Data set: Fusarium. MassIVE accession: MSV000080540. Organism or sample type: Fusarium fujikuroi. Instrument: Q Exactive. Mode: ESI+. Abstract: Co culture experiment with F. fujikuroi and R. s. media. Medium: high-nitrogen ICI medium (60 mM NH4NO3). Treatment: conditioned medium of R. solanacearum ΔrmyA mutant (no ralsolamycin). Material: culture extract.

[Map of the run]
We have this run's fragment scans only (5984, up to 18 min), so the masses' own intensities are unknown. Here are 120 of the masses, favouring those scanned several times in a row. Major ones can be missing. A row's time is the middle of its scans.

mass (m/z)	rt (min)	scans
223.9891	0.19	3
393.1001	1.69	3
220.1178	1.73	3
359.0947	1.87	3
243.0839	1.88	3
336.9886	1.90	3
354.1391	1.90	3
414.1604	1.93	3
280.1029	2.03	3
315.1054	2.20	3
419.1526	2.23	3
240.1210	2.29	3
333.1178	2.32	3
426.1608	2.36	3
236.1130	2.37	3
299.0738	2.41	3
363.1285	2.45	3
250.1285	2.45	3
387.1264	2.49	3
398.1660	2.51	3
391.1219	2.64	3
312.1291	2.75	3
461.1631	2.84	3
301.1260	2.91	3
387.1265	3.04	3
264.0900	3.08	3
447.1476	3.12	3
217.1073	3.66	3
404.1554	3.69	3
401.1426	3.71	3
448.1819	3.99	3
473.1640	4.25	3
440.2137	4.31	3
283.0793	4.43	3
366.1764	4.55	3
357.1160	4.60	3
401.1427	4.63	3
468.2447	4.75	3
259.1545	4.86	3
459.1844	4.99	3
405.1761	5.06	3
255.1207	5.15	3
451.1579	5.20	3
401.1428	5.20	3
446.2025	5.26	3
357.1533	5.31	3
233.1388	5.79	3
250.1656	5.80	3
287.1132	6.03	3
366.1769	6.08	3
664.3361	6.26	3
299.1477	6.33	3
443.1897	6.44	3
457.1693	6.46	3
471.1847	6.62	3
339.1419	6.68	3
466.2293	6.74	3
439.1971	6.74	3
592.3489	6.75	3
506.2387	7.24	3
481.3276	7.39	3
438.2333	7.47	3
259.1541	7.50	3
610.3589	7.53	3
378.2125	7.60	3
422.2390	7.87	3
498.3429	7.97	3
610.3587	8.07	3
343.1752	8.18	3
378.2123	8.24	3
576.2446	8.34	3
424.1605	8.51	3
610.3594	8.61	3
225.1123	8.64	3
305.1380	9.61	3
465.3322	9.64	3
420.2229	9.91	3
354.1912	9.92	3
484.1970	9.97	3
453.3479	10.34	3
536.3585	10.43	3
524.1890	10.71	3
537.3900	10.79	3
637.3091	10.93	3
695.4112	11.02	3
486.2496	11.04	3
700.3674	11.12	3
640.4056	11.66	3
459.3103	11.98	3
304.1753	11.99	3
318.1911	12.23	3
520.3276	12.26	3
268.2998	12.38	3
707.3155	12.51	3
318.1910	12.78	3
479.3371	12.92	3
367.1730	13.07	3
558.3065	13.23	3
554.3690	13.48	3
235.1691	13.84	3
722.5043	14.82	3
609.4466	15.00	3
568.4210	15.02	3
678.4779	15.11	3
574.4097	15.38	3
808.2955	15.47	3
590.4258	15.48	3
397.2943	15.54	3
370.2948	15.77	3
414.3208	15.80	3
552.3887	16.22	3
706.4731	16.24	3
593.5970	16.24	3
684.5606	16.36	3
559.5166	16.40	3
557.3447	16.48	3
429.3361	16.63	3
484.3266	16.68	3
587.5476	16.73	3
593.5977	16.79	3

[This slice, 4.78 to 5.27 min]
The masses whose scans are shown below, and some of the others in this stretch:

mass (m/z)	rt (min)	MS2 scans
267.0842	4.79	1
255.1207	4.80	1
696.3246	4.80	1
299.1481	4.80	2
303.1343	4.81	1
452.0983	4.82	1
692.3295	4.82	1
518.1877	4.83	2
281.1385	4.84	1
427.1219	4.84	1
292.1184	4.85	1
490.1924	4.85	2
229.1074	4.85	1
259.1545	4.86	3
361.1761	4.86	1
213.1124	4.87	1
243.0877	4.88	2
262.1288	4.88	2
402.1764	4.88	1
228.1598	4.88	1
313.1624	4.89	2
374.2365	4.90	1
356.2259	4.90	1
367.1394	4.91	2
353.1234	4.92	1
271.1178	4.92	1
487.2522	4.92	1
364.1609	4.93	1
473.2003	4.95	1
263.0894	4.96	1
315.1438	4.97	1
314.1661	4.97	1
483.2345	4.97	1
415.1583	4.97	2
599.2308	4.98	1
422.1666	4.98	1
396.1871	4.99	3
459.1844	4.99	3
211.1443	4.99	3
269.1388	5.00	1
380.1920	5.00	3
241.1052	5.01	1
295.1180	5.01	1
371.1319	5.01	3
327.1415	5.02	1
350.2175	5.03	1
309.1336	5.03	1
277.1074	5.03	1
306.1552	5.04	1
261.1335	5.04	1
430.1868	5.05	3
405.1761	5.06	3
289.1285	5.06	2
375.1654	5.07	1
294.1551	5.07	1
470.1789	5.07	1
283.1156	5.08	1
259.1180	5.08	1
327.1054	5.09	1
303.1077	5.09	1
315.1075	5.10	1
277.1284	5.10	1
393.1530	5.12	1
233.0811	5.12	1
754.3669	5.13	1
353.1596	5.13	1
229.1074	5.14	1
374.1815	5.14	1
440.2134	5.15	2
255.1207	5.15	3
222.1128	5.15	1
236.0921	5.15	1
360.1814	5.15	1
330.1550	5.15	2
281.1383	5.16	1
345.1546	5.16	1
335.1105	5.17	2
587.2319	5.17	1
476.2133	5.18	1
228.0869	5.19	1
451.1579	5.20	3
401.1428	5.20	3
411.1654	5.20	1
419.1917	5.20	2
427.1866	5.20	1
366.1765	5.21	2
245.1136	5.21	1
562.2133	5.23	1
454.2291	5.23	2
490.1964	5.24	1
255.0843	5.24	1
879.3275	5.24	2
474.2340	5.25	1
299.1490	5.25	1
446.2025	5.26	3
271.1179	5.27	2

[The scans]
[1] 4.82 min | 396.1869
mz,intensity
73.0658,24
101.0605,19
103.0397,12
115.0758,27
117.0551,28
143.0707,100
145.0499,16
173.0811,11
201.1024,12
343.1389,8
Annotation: Ion formula probably C16H30NO10+. Confidence 0.66.
Peaks:
  m/z 343.1389 C16H23O8+ loss of 2 H2O + NH3
  m/z 173.0811 C8H13O4+
  m/z 145.0499 C6H9O4+
  m/z 117.0551 C5H9O3+
  m/z 115.0758 C6H11O2+
  m/z 103.0397 C4H7O3+
  m/z 101.0605 C5H9O2+
  m/z 73.0658 C4H9O+

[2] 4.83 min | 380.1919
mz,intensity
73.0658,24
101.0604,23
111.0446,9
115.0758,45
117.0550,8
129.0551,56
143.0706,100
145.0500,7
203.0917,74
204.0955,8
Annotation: Likely formula C16H26O9 ([M+NH4]+, ion C16H30NO9+). Confidence 0.86.
Peaks:
  m/z 203.0917 C9H15O5+ loss of C7H15NO4
  m/z 145.0500 C6H9O4+
  m/z 129.0551 C6H9O3+
  m/z 117.0550 C5H9O3+
  m/z 115.0758 C6H11O2+
  m/z 111.0446 C6H7O2+
  m/z 101.0604 C5H9O2+
  m/z 73.0658 C4H9O+

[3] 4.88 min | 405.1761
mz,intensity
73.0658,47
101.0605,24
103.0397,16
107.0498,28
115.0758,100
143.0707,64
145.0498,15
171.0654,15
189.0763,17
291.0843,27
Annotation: Formula candidates: C19H25N4O6+, score 0.52. If right, neutral C19H24N4O6, [M+H]+. Under C19H25N4O6+: assigned product ions: 189.0763 C8H13O5+, 171.0654 C8H11O4+, 145.0498 C6H9O4+, 115.0758 C6H11O2+, 107.0498 C7H7O+, 103.0397 C4H7O3+, 101.0605 C5H9O2+, 73.0658 C4H9O+.

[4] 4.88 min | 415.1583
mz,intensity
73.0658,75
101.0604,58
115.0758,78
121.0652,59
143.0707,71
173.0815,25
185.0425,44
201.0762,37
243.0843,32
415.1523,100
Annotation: By mass alone: 101.0604 C5H9O2+, 73.0658 C4H9O+.

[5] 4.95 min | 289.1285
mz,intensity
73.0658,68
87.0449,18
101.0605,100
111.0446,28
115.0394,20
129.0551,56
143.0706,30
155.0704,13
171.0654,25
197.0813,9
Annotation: Formula candidates: C13H21O7+, score 0.81. If right, neutral C13H20O7, [M+H]+. Under C13H21O7+: peaks explained: 197.0813 C10H13O4+, 171.0654 C8H11O4+, 155.0704 C8H11O3+, 129.0551 C6H9O3+, 115.0394 C5H7O3+, 111.0446 C6H7O2+, 101.0605 C5H9O2+, 87.0449 C4H7O2+, 73.0658 C4H9O+.

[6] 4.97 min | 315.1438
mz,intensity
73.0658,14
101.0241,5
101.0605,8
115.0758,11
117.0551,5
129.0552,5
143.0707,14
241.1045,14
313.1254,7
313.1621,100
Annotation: By mass alone: 101.0605 C5H9O2+, 101.0241 C4H5O3+, 73.0658 C4H9O+.

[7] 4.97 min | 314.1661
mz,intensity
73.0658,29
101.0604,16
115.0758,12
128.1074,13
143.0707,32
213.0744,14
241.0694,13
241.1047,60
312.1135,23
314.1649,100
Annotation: By mass alone: 101.0604 C5H9O2+, 73.0658 C4H9O+.

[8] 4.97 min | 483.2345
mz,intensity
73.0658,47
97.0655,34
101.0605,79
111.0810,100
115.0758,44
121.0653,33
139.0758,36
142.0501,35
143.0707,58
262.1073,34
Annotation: By mass alone: 142.0501 C6H8NO3+, 101.0605 C5H9O2+, 97.0655 C6H9O+, 73.0658 C4H9O+.

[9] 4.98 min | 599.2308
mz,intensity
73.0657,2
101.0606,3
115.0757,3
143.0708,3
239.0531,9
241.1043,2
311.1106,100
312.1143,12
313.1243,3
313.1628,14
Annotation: Formula candidates: C26H40NaO14+, score 0.49.

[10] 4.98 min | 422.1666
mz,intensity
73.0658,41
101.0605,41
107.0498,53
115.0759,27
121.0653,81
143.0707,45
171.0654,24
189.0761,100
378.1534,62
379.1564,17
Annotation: By mass alone: 107.0498 C7H7O+, 101.0605 C5H9O2+, 73.0658 C4H9O+. Formula candidates: C17H28NO11+, score 0.43.

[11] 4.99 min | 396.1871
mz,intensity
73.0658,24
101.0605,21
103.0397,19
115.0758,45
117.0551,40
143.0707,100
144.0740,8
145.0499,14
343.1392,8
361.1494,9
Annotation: Ion formula probably C16H30NO10+. Confidence 0.66.
Peaks:
  m/z 361.1494 C16H25O9+ loss of H2O + NH3
  m/z 343.1392 C16H23O8+ loss of 2 H2O + NH3
  m/z 145.0499 C6H9O4+
  m/z 117.0551 C5H9O3+
  m/z 115.0758 C6H11O2+
  m/z 103.0397 C4H7O3+
  m/z 101.0605 C5H9O2+
  m/z 73.0658 C4H9O+

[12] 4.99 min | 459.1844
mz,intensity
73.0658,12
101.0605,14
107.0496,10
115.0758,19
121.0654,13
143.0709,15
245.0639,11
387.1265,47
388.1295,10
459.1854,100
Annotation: By mass alone: 101.0605 C5H9O2+, 73.0658 C4H9O+.

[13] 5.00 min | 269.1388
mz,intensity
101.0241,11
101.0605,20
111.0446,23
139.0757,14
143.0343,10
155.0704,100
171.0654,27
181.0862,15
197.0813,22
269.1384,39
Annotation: Ion formula probably C14H21O5+. The call may need more than this one scan. Confidence 0.61.
Peaks:
  m/z 269.1384 C14H21O5+ (precursor)
  m/z 197.0813 C10H13O4+ loss of C4H8O
  m/z 181.0862 C10H13O3+ loss of C4H8O2
  m/z 171.0654 C8H11O4+ loss of C6H10O
  m/z 155.0704 C8H11O3+ loss of C6H10O2
  m/z 143.0343 C6H7O4+ loss of C8H14O
  m/z 139.0757 C8H11O2+ loss of C6H10O3
  m/z 111.0446 C6H7O2+ loss of C8H14O3
  m/z 101.0605 C5H9O2+ loss of C9H12O3
  m/z 101.0241 C4H5O3+ loss of C10H16O2

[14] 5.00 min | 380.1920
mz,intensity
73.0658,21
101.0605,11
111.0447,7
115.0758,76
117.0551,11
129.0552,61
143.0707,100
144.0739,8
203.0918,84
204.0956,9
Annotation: Likely formula C16H26O9 ([M+NH4]+, ion C16H30NO9+). Confidence 0.87.
Peaks:
  m/z 203.0918 C9H15O5+ loss of C7H15NO4
  m/z 129.0552 C6H9O3+
  m/z 117.0551 C5H9O3+
  m/z 115.0758 C6H11O2+
  m/z 111.0447 C6H7O2+
  m/z 101.0605 C5H9O2+
  m/z 73.0658 C4H9O+

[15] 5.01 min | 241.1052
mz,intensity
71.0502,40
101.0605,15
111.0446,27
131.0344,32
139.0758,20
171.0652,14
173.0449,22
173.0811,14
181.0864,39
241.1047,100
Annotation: By mass alone: 101.0605 C5H9O2+, 71.0502 C4H7O+.

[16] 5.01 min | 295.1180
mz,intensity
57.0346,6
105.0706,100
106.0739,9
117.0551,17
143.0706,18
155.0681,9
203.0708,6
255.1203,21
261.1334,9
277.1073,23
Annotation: Ion formula probably C15H19O6+. Another ion of the same compound would help confirm this. Confidence 0.74.
Peaks:
  m/z 277.1073 C15H17O5+ loss of H2O
  m/z 203.0708 C12H11O3+ loss of C3H8O3
  m/z 117.0551 C5H9O3+ loss of C10H10O3
  m/z 105.0706 C8H9+ loss of C7H10O6
  m/z 57.0346 C3H5O+

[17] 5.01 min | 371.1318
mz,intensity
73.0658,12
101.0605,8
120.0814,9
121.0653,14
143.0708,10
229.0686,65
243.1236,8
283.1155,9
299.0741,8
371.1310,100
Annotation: By mass alone: 120.0814 C8H10N+, 101.0605 C5H9O2+, 73.0658 C4H9O+. Formula candidates: C15H24NaO9+, score 0.23.

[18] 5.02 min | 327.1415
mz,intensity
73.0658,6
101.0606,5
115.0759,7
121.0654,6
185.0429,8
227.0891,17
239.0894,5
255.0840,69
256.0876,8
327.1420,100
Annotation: Ion formula probably C14H24NaO7+. Another ion of the same compound would help confirm this. Confidence 0.70.
Peaks:
  m/z 327.1420 C14H24NaO7+ (precursor)
  m/z 255.0840 C10H16NaO6+ loss of C4H8O
  m/z 239.0894 C10H16NaO5+ loss of C4H8O2
  m/z 227.0891 C9H16NaO5+ loss of C5H8O2
  m/z 185.0429 C6H10NaO5+ loss of C8H14O2
  m/z 121.0654 C8H9O+
  m/z 115.0759 C6H11O2+
  m/z 101.0606 C5H9O2+
  m/z 73.0658 C4H9O+

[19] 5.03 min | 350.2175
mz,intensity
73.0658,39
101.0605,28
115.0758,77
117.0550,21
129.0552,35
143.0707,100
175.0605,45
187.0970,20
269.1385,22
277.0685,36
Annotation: Ion formula probably C16H32NO7+. The call may need more than this one scan. Confidence 0.60.
Peaks:
  m/z 269.1385 C14H21O5+
  m/z 187.0970 C9H15O4+ loss of C7H17NO3
  m/z 175.0605 C7H11O5+ loss of C9H21NO2
  m/z 129.0552 C6H9O3+
  m/z 117.0550 C5H9O3+
  m/z 115.0758 C6H11O2+
  m/z 101.0605 C5H9O2+
  m/z 73.0658 C4H9O+

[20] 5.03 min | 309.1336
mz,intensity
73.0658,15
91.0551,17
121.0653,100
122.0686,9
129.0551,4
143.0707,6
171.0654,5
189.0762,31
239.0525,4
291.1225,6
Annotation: C16H21O6+ fits the precursor's mass; [M+H]+ of C16H20O6. Structure not assigned.
Peaks:
  m/z 291.1225 C16H19O5+ loss of H2O
  m/z 189.0762 C8H13O5+ loss of C8H8O
  m/z 171.0654 C8H11O4+ loss of C8H10O2
  m/z 129.0551 C6H9O3+ loss of C10H12O3
  m/z 121.0653 C8H9O+ loss of C8H12O5
  m/z 91.0551 C7H7+
  m/z 73.0658 C4H9O+

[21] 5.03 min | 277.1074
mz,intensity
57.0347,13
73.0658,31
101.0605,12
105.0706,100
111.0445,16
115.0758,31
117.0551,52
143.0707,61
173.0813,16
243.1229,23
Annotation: Ion formula probably C15H17O5+. Confidence 0.81.
Peaks:
  m/z 173.0813 C8H13O4+ loss of C7H4O
  m/z 117.0551 C5H9O3+ loss of C10H8O2
  m/z 115.0758 C6H11O2+ loss of C9H6O3
  m/z 111.0445 C6H7O2+ loss of C9H10O3
  m/z 105.0706 C8H9+ loss of C7H8O5
  m/z 101.0605 C5H9O2+ loss of C10H8O3
  m/z 73.0658 C4H9O+
  m/z 57.0347 C3H5O+

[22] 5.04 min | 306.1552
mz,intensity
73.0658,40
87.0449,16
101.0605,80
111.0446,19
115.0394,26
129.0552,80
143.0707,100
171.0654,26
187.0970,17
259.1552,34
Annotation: Ion formula probably C13H24NO7+. Confidence 0.59.
Peaks:
  m/z 187.0970 C9H15O4+ loss of C4H9NO3
  m/z 171.0654 C8H11O4+ loss of C5H13NO3
  m/z 129.0552 C6H9O3+ loss of C7H15NO4
  m/z 115.0394 C5H7O3+ loss of C8H17NO4
  m/z 111.0446 C6H7O2+ loss of C7H17NO5
  m/z 101.0605 C5H9O2+
  m/z 87.0449 C4H7O2+
  m/z 73.0658 C4H9O+

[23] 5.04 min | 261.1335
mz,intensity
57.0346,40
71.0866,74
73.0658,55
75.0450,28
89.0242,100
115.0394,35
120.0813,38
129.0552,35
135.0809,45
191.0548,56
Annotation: By mass alone: 120.0813 C8H10N+, 115.0394 C5H7O3+, 89.0242 C3H5O3+, 75.0450 C3H7O2+, 73.0658 C4H9O+, 71.0866 C5H11+, 57.0346 C3H5O+. Possible markers: 120.0813 (phenylalanine immonium).

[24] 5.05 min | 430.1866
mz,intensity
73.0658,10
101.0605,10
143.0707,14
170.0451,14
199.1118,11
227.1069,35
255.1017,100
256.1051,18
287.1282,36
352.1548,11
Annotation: Likely formula C23H27NO7 ([M+H]+, ion C23H28NO7+). Confidence 0.80.
Peaks:
  m/z 352.1548 C21H22NO4+ loss of C2H6O3
  m/z 287.1282 C17H19O4+ loss of C6H9NO3
  m/z 255.1017 C16H15O3+ loss of C7H13NO4
  m/z 227.1069 C15H15O2+
  m/z 199.1118 C14H15O+
  m/z 170.0451 C7H8NO4+
  m/z 101.0605 C5H9O2+
  m/z 73.0658 C4H9O+

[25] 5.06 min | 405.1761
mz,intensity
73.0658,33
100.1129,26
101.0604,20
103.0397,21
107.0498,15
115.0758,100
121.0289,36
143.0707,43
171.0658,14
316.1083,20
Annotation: Formula candidates: C19H25N4O6+, score 0.53. If right, neutral C19H24N4O6, [M+H]+. Under C19H25N4O6+: assigned product ions: 316.1083 C19H14N3O2+, 171.0658 C8H11O4+, 121.0289 C7H5O2+, 115.0758 C6H11O2+, 107.0498 C7H7O+, 103.0397 C4H7O3+, 101.0604 C5H9O2+, 100.1129 C6H14N+, 73.0658 C4H9O+.

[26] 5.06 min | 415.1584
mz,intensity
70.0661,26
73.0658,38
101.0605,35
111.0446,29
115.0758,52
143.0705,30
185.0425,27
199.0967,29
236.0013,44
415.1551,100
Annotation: By mass alone: 101.0605 C5H9O2+, 73.0658 C4H9O+, 70.0661 C4H8N+. Possible markers: 70.0661 (proline immonium).

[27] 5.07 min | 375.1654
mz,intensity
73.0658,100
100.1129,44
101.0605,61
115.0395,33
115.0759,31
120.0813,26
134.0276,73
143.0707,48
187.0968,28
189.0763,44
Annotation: By mass alone: 120.0813 C8H10N+, 115.0395 C5H7O3+, 101.0605 C5H9O2+, 100.1129 C6H14N+, 73.0658 C4H9O+. Possible markers: 120.0813 (phenylalanine immonium).

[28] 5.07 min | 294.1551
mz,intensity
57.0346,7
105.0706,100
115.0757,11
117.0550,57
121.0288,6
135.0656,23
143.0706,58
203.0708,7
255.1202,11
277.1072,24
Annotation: Ion formula probably C12H24NO7+. Another ion of the same compound would help confirm this. Confidence 0.83.
Peaks:
  m/z 135.0656 C5H11O4+ loss of C7H13NO3
  m/z 121.0288 C7H5O2+
  m/z 117.0550 C5H9O3+ loss of C7H15NO4
  m/z 115.0757 C6H11O2+ loss of C6H13NO5
  m/z 105.0706 C8H9+
  m/z 57.0346 C3H5O+

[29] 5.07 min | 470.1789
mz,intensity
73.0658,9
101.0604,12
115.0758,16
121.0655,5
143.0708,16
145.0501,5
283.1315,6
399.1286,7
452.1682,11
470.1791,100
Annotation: Formula candidates: C23H29NNaO8+, score 0.71. If right, neutral C23H29NO8, [M+Na]+. Under C23H29NNaO8+: fragments: 452.1682 C23H27NNaO7+, 283.1315 C16H20NaO3+, 145.0501 C6H9O4+, 121.0655 C8H9O+, 115.0758 C6H11O2+, 101.0604 C5H9O2+, 73.0658 C4H9O+.

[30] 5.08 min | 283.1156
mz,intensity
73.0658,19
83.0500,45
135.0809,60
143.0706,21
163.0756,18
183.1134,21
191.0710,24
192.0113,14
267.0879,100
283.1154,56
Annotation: By mass alone: 83.0500 C5H7O+, 73.0658 C4H9O+. Formula candidates: C14H19O6+, score 0.10.

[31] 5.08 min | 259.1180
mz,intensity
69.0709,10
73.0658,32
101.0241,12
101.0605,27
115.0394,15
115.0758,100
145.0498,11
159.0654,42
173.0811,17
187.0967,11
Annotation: Ion formula probably C12H19O6+. Another ion of the same compound would help confirm this. Confidence 0.82.
Peaks:
  m/z 187.0967 C9H15O4+ loss of C3H4O2
  m/z 173.0811 C8H13O4+ loss of C4H6O2
  m/z 159.0654 C7H11O4+ loss of C5H8O2
  m/z 145.0498 C6H9O4+ loss of C6H10O2
  m/z 115.0758 C6H11O2+ loss of C6H8O4
  m/z 115.0394 C5H7O3+ loss of C7H12O3
  m/z 101.0605 C5H9O2+ loss of C7H10O4
  m/z 101.0241 C4H5O3+ loss of C8H14O3
  m/z 73.0658 C4H9O+ loss of C8H10O5
  m/z 69.0709 C5H9+ loss of C7H10O6

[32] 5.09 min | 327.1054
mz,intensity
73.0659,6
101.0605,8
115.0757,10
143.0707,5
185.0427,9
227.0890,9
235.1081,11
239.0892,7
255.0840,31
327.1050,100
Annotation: By mass alone: 101.0605 C5H9O2+, 73.0659 C4H9O+.

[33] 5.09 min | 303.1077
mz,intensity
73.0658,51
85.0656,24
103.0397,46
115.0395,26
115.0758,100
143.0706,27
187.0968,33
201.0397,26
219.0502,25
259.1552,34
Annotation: Best formula C13H18O8 as [M+H]+; not identified further.
Peaks:
  m/z 219.0502 C8H11O7+ loss of C5H8O
  m/z 201.0397 C8H9O6+ loss of C5H10O2
  m/z 187.0968 C9H15O4+ loss of C4H4O4
  m/z 115.0758 C6H11O2+ loss of C7H8O6
  m/z 115.0395 C5H7O3+ loss of C8H12O5
  m/z 103.0397 C4H7O3+
  m/z 85.0656 C5H9O+
  m/z 73.0658 C4H9O+

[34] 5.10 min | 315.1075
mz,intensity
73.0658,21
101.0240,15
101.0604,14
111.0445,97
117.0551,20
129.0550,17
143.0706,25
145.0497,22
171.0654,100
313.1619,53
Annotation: Ion formula probably C14H19O8+. Confidence 0.59.
Peaks:
  m/z 171.0654 C8H11O4+ loss of C6H8O4
  m/z 145.0497 C6H9O4+ loss of C8H10O4
  m/z 129.0550 C6H9O3+ loss of C8H10O5
  m/z 117.0551 C5H9O3+ loss of C9H10O5
  m/z 111.0445 C6H7O2+
  m/z 101.0604 C5H9O2+
  m/z 101.0240 C4H5O3+
  m/z 73.0658 C4H9O+

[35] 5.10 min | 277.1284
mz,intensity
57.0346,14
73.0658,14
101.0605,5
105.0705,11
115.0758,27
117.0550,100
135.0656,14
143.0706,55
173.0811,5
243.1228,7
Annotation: Likely formula C12H20O7 ([M+H]+, ion C12H21O7+). Confidence 0.87.
Peaks:
  m/z 173.0811 C8H13O4+ loss of C4H8O3
  m/z 135.0656 C5H11O4+ loss of C7H10O3
  m/z 117.0550 C5H9O3+ loss of C7H12O4
  m/z 115.0758 C6H11O2+ loss of C6H10O5
  m/z 105.0705 C8H9+
  m/z 101.0605 C5H9O2+ loss of C7H12O5
  m/z 73.0658 C4H9O+
  m/z 57.0346 C3H5O+

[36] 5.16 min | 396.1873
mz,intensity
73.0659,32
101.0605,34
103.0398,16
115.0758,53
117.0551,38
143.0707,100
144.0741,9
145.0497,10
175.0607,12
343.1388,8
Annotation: Ion formula probably C16H30NO10+. Confidence 0.66.
Peaks:
  m/z 343.1388 C16H23O8+ loss of 2 H2O + NH3
  m/z 175.0607 C7H11O5+
  m/z 145.0497 C6H9O4+
  m/z 117.0551 C5H9O3+
  m/z 115.0758 C6H11O2+
  m/z 103.0398 C4H7O3+
  m/z 101.0605 C5H9O2+
  m/z 73.0659 C4H9O+

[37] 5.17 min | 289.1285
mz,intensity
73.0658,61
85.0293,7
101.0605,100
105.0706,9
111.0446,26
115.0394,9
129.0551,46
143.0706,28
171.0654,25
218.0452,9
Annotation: Formula candidates: C13H21O7+, score 0.77. If right, neutral C13H20O7, [M+H]+. Under C13H21O7+: peaks explained: 171.0654 C8H11O4+, 129.0551 C6H9O3+, 115.0394 C5H7O3+, 111.0446 C6H7O2+, 105.0706 C8H9+, 101.0605 C5H9O2+, 85.0293 C4H5O2+, 73.0658 C4H9O+.

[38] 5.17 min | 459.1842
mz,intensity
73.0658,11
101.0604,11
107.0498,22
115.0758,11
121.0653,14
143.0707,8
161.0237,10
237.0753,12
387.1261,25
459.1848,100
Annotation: By mass alone: 101.0604 C5H9O2+, 73.0658 C4H9O+. Formula candidates: C19H32NaO11+, score 0.08.

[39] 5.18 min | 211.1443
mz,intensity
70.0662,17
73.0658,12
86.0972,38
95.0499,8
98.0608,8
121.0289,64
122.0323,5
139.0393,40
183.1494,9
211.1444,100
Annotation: Ion formula probably C11H19N2O2+.

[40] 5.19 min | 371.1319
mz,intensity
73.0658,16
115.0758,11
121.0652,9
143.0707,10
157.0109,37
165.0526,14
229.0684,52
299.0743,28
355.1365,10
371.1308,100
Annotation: By mass alone: 73.0658 C4H9O+. Formula candidates: C15H24NaO9+, score 0.17.

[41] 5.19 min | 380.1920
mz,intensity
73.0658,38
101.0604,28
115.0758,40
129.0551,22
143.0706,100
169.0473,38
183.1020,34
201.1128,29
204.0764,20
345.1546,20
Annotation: Likely formula C16H26O9 ([M+NH4]+, ion C16H30NO9+). Confidence 0.89.
Peaks:
  m/z 345.1546 C16H25O8+ loss of H2O + NH3
  m/z 201.1128 C10H17O4+ loss of C6H13NO5
  m/z 183.1020 C10H15O3+ loss of C6H15NO6
  m/z 129.0551 C6H9O3+
  m/z 115.0758 C6H11O2+
  m/z 101.0604 C5H9O2+
  m/z 73.0658 C4H9O+

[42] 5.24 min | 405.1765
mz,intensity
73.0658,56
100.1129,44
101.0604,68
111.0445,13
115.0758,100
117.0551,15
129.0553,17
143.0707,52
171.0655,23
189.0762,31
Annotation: Formula candidates: C19H25N4O6+, score 0.55. If right, neutral C19H24N4O6, [M+H]+. Under C19H25N4O6+: assigned product ions: 189.0762 C8H13O5+, 171.0655 C8H11O4+, 129.0553 C6H9O3+, 117.0551 C5H9O3+, 115.0758 C6H11O2+, 111.0445 C6H7O2+, 101.0604 C5H9O2+, 100.1129 C6H14N+, 73.0658 C4H9O+.

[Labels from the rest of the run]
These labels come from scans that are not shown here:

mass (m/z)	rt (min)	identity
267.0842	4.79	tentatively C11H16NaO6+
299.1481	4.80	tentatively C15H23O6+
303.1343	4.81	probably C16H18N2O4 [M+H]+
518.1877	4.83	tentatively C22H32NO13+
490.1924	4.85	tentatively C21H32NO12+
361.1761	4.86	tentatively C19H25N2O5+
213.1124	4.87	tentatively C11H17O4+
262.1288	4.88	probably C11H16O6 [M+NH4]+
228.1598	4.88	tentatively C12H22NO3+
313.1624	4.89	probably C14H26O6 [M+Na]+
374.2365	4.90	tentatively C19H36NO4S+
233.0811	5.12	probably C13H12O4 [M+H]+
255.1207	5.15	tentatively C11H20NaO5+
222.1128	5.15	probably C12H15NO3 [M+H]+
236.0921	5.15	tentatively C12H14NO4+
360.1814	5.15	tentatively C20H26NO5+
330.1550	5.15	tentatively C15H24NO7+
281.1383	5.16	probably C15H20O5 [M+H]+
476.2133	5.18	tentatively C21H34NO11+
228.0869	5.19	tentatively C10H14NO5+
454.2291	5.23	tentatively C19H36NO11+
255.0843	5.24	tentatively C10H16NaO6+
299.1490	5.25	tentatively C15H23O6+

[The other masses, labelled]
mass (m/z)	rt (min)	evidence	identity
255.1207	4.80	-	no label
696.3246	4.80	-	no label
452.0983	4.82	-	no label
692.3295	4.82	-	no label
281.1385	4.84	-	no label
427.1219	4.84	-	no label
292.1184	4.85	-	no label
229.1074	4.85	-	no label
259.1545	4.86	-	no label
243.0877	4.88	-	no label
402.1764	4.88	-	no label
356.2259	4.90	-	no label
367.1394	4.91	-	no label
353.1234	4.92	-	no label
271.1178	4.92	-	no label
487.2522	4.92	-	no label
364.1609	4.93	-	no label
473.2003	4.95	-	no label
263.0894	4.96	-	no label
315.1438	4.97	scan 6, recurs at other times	no label (perhaps background, or a peak's tail)
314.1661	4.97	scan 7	no label
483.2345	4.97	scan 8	no label
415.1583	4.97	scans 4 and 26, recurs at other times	no label (perhaps background, or a peak's tail)
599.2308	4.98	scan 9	no label
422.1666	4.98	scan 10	no label
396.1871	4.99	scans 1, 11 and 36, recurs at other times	tentatively C16H30NO10+ (perhaps background, or a peak's tail)
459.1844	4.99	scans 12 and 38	no label
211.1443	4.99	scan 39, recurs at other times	tentatively C11H19N2O2+ (perhaps background, or a peak's tail)
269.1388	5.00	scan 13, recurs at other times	tentatively C14H21O5+ (perhaps background, or a peak's tail)
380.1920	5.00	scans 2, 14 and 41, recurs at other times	probably C16H26O9 [M+NH4]+ (perhaps background, or a peak's tail)
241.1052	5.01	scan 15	no label
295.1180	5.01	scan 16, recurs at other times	tentatively C15H19O6+ (perhaps background, or a peak's tail)
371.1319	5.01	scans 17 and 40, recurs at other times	no label (perhaps background, or a peak's tail)
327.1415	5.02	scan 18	tentatively C14H24NaO7+
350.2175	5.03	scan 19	tentatively C16H32NO7+
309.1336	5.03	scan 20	probably C16H20O6 [M+H]+
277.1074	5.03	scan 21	tentatively C15H17O5+
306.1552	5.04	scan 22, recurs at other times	tentatively C13H24NO7+ (perhaps background, or a peak's tail)
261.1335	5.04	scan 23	no label
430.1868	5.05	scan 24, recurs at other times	probably C23H27NO7 [M+H]+ (perhaps background, or a peak's tail)
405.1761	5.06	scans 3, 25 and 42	no label
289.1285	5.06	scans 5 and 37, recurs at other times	no label (perhaps background, or a peak's tail)
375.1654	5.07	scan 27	no label
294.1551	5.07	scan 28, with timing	probably [M+NH4]+ of the molecule that gives 277.1284 (C12H20O7)
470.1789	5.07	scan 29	no label
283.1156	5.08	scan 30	no label
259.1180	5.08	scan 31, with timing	probably [M+H-H2O]+ of the molecule that gives 277.1284 (C12H20O7)
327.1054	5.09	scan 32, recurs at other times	no label (perhaps background, or a peak's tail)
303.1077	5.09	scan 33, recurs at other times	probably C13H18O8 [M+H]+ (perhaps background, or a peak's tail)
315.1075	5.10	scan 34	tentatively C14H19O8+
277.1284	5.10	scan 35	probably C12H20O7 [M+H]+
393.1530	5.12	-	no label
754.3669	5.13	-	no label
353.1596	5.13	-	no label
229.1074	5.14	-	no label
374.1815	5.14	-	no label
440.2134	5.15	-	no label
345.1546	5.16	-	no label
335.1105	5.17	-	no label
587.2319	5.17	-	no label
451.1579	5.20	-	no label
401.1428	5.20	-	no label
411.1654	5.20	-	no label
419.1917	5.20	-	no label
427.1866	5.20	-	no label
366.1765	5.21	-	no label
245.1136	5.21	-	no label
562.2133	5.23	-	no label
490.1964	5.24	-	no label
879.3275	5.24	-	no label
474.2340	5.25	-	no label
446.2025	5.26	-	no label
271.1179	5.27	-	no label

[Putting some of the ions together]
- At 5.10 min, 3 masses probably come from one molecule, C12H20O7: 277.1284 [M+H]+, 294.1551 [M+NH4]+ and 259.1180 [M+H-H2O]+.